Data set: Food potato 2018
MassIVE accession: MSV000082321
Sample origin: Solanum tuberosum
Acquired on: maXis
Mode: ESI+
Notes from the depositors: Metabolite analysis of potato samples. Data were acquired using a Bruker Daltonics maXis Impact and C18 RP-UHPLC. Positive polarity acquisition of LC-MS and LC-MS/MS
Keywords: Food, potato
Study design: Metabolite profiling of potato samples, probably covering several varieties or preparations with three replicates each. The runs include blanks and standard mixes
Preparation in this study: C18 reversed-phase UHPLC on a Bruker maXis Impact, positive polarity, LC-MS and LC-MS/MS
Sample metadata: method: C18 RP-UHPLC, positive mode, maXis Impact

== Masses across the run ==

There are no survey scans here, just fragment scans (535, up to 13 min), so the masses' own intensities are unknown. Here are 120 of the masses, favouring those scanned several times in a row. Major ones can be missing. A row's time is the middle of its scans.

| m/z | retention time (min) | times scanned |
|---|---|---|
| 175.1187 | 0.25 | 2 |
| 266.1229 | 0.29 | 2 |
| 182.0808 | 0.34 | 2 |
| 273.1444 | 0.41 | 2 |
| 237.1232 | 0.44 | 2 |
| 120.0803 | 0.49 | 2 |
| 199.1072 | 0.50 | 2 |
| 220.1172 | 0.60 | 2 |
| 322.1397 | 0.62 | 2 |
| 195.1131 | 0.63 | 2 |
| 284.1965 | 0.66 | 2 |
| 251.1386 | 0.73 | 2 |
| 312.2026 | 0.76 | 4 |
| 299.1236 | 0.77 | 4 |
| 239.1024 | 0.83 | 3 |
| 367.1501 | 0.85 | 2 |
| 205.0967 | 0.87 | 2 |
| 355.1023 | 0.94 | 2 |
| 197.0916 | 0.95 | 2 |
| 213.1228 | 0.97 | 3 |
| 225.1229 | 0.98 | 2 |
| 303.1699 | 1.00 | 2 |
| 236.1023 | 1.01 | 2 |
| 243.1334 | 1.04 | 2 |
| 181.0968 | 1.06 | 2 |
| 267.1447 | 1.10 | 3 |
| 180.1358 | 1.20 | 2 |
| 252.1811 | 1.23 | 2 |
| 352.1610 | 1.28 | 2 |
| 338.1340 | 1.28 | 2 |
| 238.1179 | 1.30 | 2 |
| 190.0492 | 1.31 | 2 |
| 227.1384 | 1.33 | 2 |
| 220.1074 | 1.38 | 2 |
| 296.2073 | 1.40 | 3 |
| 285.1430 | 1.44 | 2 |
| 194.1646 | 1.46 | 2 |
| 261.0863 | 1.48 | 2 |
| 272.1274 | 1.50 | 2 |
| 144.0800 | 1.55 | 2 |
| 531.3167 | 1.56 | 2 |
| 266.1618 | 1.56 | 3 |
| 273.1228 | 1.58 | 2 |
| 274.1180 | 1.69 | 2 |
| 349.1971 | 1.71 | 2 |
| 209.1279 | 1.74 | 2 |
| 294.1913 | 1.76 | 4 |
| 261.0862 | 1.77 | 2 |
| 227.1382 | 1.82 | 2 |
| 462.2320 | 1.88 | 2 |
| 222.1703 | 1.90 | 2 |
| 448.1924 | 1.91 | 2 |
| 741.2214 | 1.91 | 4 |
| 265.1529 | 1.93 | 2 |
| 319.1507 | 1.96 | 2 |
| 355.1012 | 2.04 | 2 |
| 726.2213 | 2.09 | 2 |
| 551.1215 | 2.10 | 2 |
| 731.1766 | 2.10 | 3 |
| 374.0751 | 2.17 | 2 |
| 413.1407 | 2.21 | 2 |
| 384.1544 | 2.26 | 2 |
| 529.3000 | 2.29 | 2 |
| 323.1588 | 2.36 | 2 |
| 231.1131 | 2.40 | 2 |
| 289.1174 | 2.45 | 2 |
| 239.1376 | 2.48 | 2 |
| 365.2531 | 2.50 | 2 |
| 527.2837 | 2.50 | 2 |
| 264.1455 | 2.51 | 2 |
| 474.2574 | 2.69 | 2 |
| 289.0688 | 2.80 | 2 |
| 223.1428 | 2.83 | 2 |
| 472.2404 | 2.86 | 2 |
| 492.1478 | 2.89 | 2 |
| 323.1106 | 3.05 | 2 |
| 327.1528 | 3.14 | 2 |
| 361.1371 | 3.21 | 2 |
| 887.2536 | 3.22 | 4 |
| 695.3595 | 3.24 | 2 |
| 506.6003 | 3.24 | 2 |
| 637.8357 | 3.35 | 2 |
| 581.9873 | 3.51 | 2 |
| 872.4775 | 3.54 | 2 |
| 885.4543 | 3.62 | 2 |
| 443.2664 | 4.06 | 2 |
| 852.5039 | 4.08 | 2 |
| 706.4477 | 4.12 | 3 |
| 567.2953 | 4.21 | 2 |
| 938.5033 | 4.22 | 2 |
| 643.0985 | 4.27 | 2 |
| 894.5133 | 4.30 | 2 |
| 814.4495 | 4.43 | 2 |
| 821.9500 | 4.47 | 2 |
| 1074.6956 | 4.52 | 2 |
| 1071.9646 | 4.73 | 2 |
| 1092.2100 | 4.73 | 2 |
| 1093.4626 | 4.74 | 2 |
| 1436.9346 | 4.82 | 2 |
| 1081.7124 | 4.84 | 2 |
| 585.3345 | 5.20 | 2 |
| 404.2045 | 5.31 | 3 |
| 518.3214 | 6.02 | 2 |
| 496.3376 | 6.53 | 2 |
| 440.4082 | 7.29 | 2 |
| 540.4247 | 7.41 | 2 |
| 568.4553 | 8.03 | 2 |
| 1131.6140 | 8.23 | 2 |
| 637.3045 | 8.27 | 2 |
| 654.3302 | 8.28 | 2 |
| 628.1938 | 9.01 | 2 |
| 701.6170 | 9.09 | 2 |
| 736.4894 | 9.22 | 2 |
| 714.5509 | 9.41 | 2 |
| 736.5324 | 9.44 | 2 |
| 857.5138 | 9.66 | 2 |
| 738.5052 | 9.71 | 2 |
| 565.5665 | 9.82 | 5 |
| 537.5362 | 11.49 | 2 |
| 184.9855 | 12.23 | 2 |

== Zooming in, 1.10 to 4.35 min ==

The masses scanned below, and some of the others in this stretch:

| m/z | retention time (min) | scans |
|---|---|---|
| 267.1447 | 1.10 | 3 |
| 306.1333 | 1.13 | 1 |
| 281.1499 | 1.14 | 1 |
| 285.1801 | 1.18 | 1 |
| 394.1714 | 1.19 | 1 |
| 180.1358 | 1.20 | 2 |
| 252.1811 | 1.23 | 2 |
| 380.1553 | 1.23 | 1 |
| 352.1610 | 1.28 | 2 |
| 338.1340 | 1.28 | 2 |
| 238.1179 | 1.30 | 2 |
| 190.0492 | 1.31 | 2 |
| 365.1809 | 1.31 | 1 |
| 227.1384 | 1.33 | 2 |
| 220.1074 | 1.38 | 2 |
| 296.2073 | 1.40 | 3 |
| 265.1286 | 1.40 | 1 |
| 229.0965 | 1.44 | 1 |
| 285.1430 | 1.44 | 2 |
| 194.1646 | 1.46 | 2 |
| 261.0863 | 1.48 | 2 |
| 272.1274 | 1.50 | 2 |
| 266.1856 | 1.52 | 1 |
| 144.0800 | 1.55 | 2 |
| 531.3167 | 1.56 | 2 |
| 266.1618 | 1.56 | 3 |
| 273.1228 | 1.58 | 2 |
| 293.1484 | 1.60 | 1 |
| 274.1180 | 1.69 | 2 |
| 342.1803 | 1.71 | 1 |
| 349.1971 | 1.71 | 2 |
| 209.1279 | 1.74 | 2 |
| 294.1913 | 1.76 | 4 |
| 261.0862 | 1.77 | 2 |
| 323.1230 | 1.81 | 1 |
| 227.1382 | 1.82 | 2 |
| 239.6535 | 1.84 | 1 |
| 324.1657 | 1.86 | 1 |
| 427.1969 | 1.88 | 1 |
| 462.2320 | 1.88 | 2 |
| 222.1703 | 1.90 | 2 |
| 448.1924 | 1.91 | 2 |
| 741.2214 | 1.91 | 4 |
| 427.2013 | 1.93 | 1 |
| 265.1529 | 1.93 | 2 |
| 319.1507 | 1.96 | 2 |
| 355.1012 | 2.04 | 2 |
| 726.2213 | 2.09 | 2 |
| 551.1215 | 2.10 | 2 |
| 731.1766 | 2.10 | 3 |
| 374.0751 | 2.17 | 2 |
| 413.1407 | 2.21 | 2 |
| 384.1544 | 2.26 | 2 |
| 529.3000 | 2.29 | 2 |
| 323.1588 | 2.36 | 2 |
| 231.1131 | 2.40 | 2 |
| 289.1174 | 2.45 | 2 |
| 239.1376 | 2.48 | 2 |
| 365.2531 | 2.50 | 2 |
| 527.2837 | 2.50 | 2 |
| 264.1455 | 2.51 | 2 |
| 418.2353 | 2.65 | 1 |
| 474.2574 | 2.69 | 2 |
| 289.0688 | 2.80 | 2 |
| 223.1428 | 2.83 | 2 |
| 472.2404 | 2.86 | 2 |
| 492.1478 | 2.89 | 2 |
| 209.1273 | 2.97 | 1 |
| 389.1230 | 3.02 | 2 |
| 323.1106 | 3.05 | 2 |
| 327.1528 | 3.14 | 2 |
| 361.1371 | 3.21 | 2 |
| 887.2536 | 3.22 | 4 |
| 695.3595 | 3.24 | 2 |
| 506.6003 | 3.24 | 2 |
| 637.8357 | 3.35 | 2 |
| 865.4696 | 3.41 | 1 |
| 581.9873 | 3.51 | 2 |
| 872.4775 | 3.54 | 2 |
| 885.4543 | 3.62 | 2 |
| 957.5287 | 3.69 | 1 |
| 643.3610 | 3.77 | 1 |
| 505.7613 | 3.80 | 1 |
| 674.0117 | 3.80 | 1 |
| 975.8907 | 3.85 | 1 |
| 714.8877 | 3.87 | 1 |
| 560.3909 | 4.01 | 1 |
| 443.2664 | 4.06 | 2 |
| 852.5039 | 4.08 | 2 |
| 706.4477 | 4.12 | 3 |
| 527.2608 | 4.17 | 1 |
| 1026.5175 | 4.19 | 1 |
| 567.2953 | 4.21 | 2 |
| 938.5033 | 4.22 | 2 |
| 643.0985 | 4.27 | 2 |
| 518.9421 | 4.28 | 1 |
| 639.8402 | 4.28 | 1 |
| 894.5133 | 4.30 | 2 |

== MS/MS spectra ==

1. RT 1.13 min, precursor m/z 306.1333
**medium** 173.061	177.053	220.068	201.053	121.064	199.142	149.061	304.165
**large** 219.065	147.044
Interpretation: Best ion formula, uncertain: C16H20NO5+. Confidence 0.87.
Peaks:
121.064 = C8H9O+ loss of C8H11NO4
147.044 = C9H7O2+ loss of C7H13NO3
173.061 = C11H9O2+ loss of C5H11NO3
177.053 = C10H9O3+ loss of C6H11NO2
201.053 = C12H9O3+ loss of C4H11NO2
219.065 = C12H11O4+ loss of C4H9NO

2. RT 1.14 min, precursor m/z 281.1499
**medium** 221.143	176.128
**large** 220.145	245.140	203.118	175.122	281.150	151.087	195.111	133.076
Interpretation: Unknown.

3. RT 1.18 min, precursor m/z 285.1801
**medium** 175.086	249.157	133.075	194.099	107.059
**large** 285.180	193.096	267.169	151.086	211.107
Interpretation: Best ion formula, uncertain: C14H25N2O4+. Confidence 0.70.
Peaks:
107.059 = C6H7N2+ loss of C8H18O4
133.075 = C8H9N2+
151.086 = C8H11N2O+ loss of C6H14O3
211.107 = C10H15N2O3+ loss of C4H10O
249.157 = C14H21N2O2+ loss of 2 H2O
267.169 = C14H23N2O3+ loss of H2O
285.180 = precursor

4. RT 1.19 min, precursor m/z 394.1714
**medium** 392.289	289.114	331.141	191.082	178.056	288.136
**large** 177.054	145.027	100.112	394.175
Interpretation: By mass alone: 100.112 C6H14N+.

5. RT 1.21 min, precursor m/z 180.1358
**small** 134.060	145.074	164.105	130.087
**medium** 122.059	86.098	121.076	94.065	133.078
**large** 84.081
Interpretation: By mass alone: 86.098 C5H12N+, 84.081 C5H10N+. Often a marker: 84.081 (lysine or pipecolate immonium); isomers are possible. Ranked ion formulas (unconfirmed): C11H18NO+ 0.36.

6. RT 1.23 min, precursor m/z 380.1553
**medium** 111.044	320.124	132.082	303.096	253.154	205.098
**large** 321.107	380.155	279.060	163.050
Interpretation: C16H22N5O6+; most likely C16H21N5O6 as [M+H]+. No structure assigned. Confidence 0.78.
Peaks:
111.044 = C6H7O2+
132.082 = C9H10N+
163.050 = C8H7N2O2+
205.098 = C11H13N2O2+ loss of C5H9N3O4
253.154 = C13H21N2O3+ loss of C3HN3O3
279.060 = C12H11N2O6+ loss of C4H11N3
303.096 = C15H15N2O5+ loss of CH7N3O
320.124 = C15H18N3O5+ loss of CH4N2O
321.107 = C15H17N2O6+ loss of CH5N3
380.155 = precursor

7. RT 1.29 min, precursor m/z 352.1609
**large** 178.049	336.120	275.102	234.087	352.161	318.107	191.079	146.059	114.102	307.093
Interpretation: No confident match or formula.

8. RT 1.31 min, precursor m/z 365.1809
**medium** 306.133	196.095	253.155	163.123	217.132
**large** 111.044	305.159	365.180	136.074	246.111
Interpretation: Best ion formula, uncertain: C17H25N4O5+. Confidence 0.56.
Peaks:
111.044 = C6H7O2+
136.074 = C8H10NO+
163.123 = C10H15N2+
196.095 = C10H14NO3+ loss of C7H11N3O2
217.132 = C13H17N2O+ loss of C4H8N2O4
246.111 = C14H16NO3+ loss of C3H9N3O2
253.155 = C13H21N2O3+ loss of C4H4N2O2
305.159 = C15H21N4O3+ loss of C2H4O2
306.133 = C16H20NO5+ loss of CH5N3
365.180 = precursor

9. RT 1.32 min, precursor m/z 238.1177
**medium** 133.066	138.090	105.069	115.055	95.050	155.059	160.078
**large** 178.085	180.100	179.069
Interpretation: Best ion formula, uncertain: C11H16N3O3+. This ion alone may not settle the call. Confidence 0.80.
Peaks:
95.050 = C6H7O+ loss of C5H9N3O2
105.069 = C8H9+ loss of C3H7N3O3
115.055 = C9H7+ loss of C2H9N3O3
133.066 = C9H9O+ loss of C2H7N3O2
138.090 = C8H12NO+ loss of C3H4N2O2
155.059 = C10H7N2+
178.085 = C10H12NO2+ loss of CH4N2O
179.069 = C10H11O3+ loss of CH5N3
180.100 = C10H14NO2+ loss of CH2N2O

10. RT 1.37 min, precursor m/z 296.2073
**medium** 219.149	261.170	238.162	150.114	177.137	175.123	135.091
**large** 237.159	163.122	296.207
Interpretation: Mass differences fit H2O + NH3 to 261.170.

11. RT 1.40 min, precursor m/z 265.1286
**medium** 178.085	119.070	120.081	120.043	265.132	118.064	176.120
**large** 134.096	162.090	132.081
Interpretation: Mass differences fit C6H10O4 to 119.070. Ranked ion formulas (unconfirmed): C12H17N4O3+ 0.21.

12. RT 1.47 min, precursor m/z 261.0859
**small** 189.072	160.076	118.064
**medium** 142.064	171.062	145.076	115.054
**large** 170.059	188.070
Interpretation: [M+H]+ of C13H12N2O4; best candidate, uncertain: O=C(O)C1Cc2c([nH]c3ccccc23)C(C(=O)O)N1. Confidence 0.59.
Peaks:
115.054 = C9H7+ loss of C4H6N2O4
142.064 = C10H8N+ loss of C3H5NO4
145.076 = C9H9N2+ loss of C4H4O4
170.059 = C11H8NO+ loss of C2H5NO3
188.070 = C11H10NO2+ loss of C2H3NO2
Structure candidates for C13H12N2O4 [M+H]+, most likely first:
59% O=C(O)C1Cc2c([nH]c3ccccc23)C(C(=O)O)N1
41% something else

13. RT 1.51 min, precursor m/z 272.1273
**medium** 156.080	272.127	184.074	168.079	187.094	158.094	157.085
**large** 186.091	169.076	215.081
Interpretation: Best ion formula, uncertain: C16H18NO3+. Confidence 0.69.
Peaks:
156.080 = C11H10N+ loss of C5H8O3
168.079 = C12H10N+ loss of C4H8O3
186.091 = C12H12NO+ loss of C4H6O2
272.127 = precursor

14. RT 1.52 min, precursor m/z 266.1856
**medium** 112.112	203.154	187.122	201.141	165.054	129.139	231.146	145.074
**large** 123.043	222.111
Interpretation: By mass alone: 129.139 C7H17N2+, 112.112 C7H14N+.

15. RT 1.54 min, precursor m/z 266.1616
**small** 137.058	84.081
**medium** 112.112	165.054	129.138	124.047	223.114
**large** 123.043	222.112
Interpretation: By mass alone: 129.138 C7H17N2+, 112.112 C7H14N+. Ranked ion formulas (unconfirmed): C12H20N5O2+ 0.11.

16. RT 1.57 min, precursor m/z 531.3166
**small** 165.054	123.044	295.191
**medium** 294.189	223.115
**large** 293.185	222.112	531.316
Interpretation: Likely Kukoamine A, O=C(CCc1ccc(O)c(O)c1)NCCCNCCCCNCCCNC(=O)CCc1ccc(O)c(O)c1 (C28H42N4O6, [M+H]+). Confidence 0.80. Class: Phenols.
Peaks:
165.054 = C9H9O3+ from *C(=O)CCc1ccc(O)c(O)c1
222.112 = C12H16NO3+ from *CCCNC(=O)CCc1ccc(O)c(O)c1
531.316 = precursor
Structure candidates for C28H42N4O6 [M+H]+, most likely first:
80% Kukoamine A, O=C(CCc1ccc(O)c(O)c1)NCCCNCCCCNCCCNC(=O)CCc1ccc(O)c(O)c1
14% Kukoamine B, NCCCN(CCCCNCCCNC(=O)CCc1ccc(O)c(O)c1)C(=O)CCc1ccc(O)c(O)c1
6% something else

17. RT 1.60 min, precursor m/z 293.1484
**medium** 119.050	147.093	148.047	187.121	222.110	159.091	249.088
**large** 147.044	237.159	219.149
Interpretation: Best ion formula, uncertain: C15H21N2O4+. Confidence 0.56.
Peaks:
119.050 = C8H7O+ loss of C7H14N2O3
147.044 = C9H7O2+ loss of C6H14N2O2
159.091 = C10H11N2+ loss of C5H10O4
187.121 = C12H15N2+ loss of C3H6O4
219.149 = C13H19N2O+ loss of C2H2O3
222.110 = C12H16NO3+ loss of C3H5NO
237.159 = C13H21N2O2+ loss of C2O2
249.088 = C12H13N2O4+ loss of C3H8

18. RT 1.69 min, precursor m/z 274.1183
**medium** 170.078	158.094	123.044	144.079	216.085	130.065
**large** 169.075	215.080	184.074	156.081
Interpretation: Ranked ion formulas (unconfirmed): C14H16N3O3+ 0.69; C13H21ClNO3+ 0.11. If right, neutral C14H15N3O3, [M+H]+. Assuming C14H16N3O3+: assigned ions: 215.080 C12H11N2O2+, 169.075 C11H9N2+, 158.094 C11H12N+, 156.081 C11H10N+, 144.079 C10H10N+, 130.065 C9H8N+, 123.044 C7H7O2+.

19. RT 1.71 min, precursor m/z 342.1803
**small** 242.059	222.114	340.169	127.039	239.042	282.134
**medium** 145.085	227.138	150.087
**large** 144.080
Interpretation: Best ion formula, uncertain: C19H24N3O3+. Confidence 0.65.
Peaks:
144.080 = C10H10N+ loss of C9H14N2O3
150.087 = C4H12N3O3+ loss of C15H12
227.138 = C11H19N2O3+ loss of C8H5N

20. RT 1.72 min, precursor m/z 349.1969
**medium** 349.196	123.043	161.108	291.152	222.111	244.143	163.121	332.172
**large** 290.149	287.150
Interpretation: Ranked ion formulas (unconfirmed): C15H29N2O7+ 0.54. Assuming C15H29N2O7+: fragment formulas: 332.172 C15H26NO7+, 287.150 C14H23O6+, 222.111 C12H16NO3+, 163.121 C10H15N2+, 161.108 C10H13N2+, 123.043 C7H7O2+.

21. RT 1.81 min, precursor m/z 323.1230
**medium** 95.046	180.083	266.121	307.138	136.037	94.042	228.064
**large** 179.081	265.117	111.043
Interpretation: Best ion formula, uncertain: C15H19N2O6+. Confidence 0.60.
Peaks:
111.043 = C6H7O2+
136.037 = C7H6NO2+ loss of C8H13NO4
179.081 = C9H11N2O2+ loss of C6H8O4
228.064 = C13H10NO3+
265.117 = C13H17N2O4+ loss of C2H2O2

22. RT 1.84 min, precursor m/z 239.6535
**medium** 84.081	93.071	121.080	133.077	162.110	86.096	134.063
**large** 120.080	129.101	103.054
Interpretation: Not annotated.

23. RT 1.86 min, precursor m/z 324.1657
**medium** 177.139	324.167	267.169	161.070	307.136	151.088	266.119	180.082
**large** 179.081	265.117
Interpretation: Ranked ion formulas (unconfirmed): C19H22N3O2+ 0.48.

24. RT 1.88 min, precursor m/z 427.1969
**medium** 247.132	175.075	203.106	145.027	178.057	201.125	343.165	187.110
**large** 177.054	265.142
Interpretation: Best ion formula, uncertain: C21H31O9+. This scan alone may not settle the call. Confidence 0.73.
Peaks:
145.027 = C9H5O2+
175.075 = C11H11O2+
177.054 = C10H9O3+
187.110 = C13H15O+
201.125 = C14H17O+
203.106 = C13H15O2+
247.132 = C15H19O3+ loss of C6H12O6
265.142 = C15H21O4+ loss of C6H10O5

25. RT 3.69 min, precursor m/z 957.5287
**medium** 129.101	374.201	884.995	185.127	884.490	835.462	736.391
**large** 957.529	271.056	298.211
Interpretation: No confident match or formula.

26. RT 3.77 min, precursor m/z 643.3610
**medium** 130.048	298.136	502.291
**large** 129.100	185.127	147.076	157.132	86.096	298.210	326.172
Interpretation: By mass alone: 86.096 C5H12N+. Often a marker: 86.096 (leucine or isoleucine immonium); isomers are possible.

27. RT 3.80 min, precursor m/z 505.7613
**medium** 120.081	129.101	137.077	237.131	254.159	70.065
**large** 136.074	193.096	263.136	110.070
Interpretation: By mass alone: 70.065 C4H8N+.

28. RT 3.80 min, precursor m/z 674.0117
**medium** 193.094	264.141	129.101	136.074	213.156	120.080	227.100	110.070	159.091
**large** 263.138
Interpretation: No annotation.

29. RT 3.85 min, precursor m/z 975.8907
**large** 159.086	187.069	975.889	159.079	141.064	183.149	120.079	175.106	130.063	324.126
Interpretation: No confident match or formula.

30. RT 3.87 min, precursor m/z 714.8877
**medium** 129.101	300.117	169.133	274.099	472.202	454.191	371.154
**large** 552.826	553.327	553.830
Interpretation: No annotation.

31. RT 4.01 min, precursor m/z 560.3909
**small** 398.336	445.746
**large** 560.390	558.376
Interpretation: Best ion formula, uncertain: C33H54NO6+. This scan alone may not settle the call.

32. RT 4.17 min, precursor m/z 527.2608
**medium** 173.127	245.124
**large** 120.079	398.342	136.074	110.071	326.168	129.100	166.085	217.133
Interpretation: No annotation.

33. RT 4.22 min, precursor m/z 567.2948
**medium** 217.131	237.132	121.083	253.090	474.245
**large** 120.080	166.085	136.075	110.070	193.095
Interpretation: No confident match or formula.

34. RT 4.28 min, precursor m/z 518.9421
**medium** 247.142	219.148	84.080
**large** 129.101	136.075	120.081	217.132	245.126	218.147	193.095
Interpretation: By mass alone: 84.080 C5H10N+. Often a marker: 84.080 (lysine or pipecolate immonium); isomers are possible.

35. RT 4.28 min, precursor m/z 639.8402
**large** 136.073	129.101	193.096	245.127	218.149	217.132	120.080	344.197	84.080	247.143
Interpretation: By mass alone: 84.080 C5H10N+. Often a marker: 84.080 (lysine or pipecolate immonium); isomers are possible.

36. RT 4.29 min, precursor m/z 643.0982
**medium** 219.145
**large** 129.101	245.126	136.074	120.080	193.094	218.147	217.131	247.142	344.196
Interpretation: Ranked ion formulas (unconfirmed): C20H29N4O16P2+ 0.09.

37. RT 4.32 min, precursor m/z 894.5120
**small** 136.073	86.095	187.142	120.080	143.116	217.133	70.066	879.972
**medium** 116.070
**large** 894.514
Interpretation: By mass alone: 116.070 C5H10NO2+, 86.095 C5H12N+, 70.066 C4H8N+. Often a marker: 86.095 (leucine or isoleucine immonium), 70.066 (proline immonium); isomers are possible.

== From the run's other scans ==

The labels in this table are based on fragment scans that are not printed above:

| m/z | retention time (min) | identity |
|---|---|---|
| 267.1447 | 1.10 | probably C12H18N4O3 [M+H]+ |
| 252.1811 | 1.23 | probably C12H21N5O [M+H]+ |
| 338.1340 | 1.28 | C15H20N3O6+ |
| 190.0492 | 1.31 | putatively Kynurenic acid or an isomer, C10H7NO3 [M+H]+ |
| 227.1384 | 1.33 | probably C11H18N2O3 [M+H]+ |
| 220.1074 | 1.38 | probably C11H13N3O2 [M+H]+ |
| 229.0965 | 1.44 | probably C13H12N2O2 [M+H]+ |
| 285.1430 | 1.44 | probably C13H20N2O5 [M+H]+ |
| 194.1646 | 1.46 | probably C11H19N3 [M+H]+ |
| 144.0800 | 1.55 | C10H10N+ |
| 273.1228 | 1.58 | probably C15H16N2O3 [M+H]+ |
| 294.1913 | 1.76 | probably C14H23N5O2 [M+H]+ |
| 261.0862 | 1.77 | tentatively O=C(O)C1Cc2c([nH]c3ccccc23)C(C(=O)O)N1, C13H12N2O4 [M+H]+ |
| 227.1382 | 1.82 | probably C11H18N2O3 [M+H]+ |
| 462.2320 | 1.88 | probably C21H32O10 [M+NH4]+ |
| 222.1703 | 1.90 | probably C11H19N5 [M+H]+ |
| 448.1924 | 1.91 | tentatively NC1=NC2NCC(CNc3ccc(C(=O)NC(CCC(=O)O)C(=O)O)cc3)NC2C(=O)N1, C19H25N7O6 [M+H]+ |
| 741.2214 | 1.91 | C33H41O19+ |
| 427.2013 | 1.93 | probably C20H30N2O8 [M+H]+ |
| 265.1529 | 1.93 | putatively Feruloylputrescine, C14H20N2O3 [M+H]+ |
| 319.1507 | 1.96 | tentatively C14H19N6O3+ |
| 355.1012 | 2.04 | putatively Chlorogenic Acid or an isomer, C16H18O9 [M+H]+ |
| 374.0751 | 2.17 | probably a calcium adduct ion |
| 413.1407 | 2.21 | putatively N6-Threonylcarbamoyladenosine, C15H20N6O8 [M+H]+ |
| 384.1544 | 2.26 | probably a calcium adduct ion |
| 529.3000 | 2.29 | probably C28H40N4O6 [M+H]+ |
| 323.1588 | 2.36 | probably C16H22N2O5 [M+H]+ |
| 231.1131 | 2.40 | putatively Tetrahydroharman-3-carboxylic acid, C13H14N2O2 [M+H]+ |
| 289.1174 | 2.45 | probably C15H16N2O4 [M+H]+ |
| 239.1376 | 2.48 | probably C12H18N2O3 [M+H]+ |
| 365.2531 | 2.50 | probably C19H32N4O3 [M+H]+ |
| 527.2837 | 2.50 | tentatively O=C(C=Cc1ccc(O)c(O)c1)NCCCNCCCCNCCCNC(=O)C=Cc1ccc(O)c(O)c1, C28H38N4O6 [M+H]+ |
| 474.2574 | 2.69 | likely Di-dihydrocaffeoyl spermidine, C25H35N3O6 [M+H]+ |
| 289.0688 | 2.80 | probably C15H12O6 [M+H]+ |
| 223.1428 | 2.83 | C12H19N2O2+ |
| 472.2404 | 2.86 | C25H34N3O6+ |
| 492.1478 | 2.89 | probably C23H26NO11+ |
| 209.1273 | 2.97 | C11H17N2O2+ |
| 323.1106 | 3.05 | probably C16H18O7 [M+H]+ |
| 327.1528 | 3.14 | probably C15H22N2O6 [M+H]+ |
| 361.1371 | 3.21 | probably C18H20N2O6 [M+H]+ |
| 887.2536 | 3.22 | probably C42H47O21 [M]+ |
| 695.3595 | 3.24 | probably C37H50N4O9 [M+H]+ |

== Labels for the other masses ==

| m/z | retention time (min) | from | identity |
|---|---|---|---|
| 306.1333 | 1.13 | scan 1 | tentatively C16H20NO5+ |
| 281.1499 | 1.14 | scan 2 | unknown |
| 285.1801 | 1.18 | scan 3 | tentatively C14H25N2O4+ |
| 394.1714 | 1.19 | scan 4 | unknown |
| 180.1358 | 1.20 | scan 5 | unknown |
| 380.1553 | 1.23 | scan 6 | probably C16H21N5O6 [M+H]+ |
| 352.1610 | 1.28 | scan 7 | unknown |
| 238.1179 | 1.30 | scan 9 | tentatively C11H16N3O3+ |
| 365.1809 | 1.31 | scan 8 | tentatively C17H25N4O5+ |
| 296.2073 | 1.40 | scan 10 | unknown |
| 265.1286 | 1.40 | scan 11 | unknown |
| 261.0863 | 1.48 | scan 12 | tentatively O=C(O)C1Cc2c([nH]c3ccccc23)C(C(=O)O)N1, C13H12N2O4 [M+H]+ |
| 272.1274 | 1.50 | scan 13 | tentatively C16H18NO3+ |
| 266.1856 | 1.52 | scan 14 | unknown |
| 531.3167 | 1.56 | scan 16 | likely Kukoamine A, C28H42N4O6 [M+H]+ |
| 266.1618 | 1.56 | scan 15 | unknown |
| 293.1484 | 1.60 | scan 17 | tentatively C15H21N2O4+ |
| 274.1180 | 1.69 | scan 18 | unknown |
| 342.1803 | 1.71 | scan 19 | tentatively C19H24N3O3+ |
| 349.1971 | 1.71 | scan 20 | unknown |
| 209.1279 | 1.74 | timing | probably [M+H-H2O]+ of the molecule that gives 227.1382 (C11H18N2O3) |
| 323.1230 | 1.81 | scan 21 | tentatively C15H19N2O6+ |
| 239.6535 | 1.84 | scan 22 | unknown |
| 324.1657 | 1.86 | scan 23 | unknown |
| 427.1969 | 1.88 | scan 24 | tentatively C21H31O9+ |
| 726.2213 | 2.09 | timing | probably [2M+NH4]+ of the molecule that gives 355.1012 (putatively Chlorogenic Acid or an isomer) |
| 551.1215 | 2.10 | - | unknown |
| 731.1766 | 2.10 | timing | probably [2M+Na]+ of the molecule that gives 355.1012 (putatively Chlorogenic Acid or an isomer) |
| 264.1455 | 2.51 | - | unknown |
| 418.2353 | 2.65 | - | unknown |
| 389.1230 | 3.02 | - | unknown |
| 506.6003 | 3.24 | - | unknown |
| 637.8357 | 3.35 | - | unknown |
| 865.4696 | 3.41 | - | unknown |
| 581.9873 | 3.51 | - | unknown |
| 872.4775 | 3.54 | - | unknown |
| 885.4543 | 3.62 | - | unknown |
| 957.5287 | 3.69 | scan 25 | unknown |
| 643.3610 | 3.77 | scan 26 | unknown |
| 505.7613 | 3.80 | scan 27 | unknown |
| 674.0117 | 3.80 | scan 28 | unknown |
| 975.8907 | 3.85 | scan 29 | unknown |
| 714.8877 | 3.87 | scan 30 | unknown |
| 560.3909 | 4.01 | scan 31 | tentatively C33H54NO6+ |
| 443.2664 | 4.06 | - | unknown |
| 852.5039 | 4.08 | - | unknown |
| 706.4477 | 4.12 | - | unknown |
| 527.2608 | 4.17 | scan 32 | unknown |
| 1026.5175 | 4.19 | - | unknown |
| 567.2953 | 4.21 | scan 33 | unknown |
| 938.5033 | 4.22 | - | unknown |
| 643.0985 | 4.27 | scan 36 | unknown |
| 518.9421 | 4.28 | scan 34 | unknown |
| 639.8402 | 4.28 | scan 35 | unknown |
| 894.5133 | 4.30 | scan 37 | unknown |

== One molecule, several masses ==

- At 1.82 min, 2 masses probably come from one molecule, C11H18N2O3: 227.1382 [M+H]+ and 209.1279 [M+H-H2O]+.
- At 2.04 min, 3 masses probably come from one molecule, putatively Chlorogenic Acid or an isomer (C16H18O9): 355.1012 [M+H]+, 731.1766 [2M+Na]+ and 726.2213 [2M+NH4]+.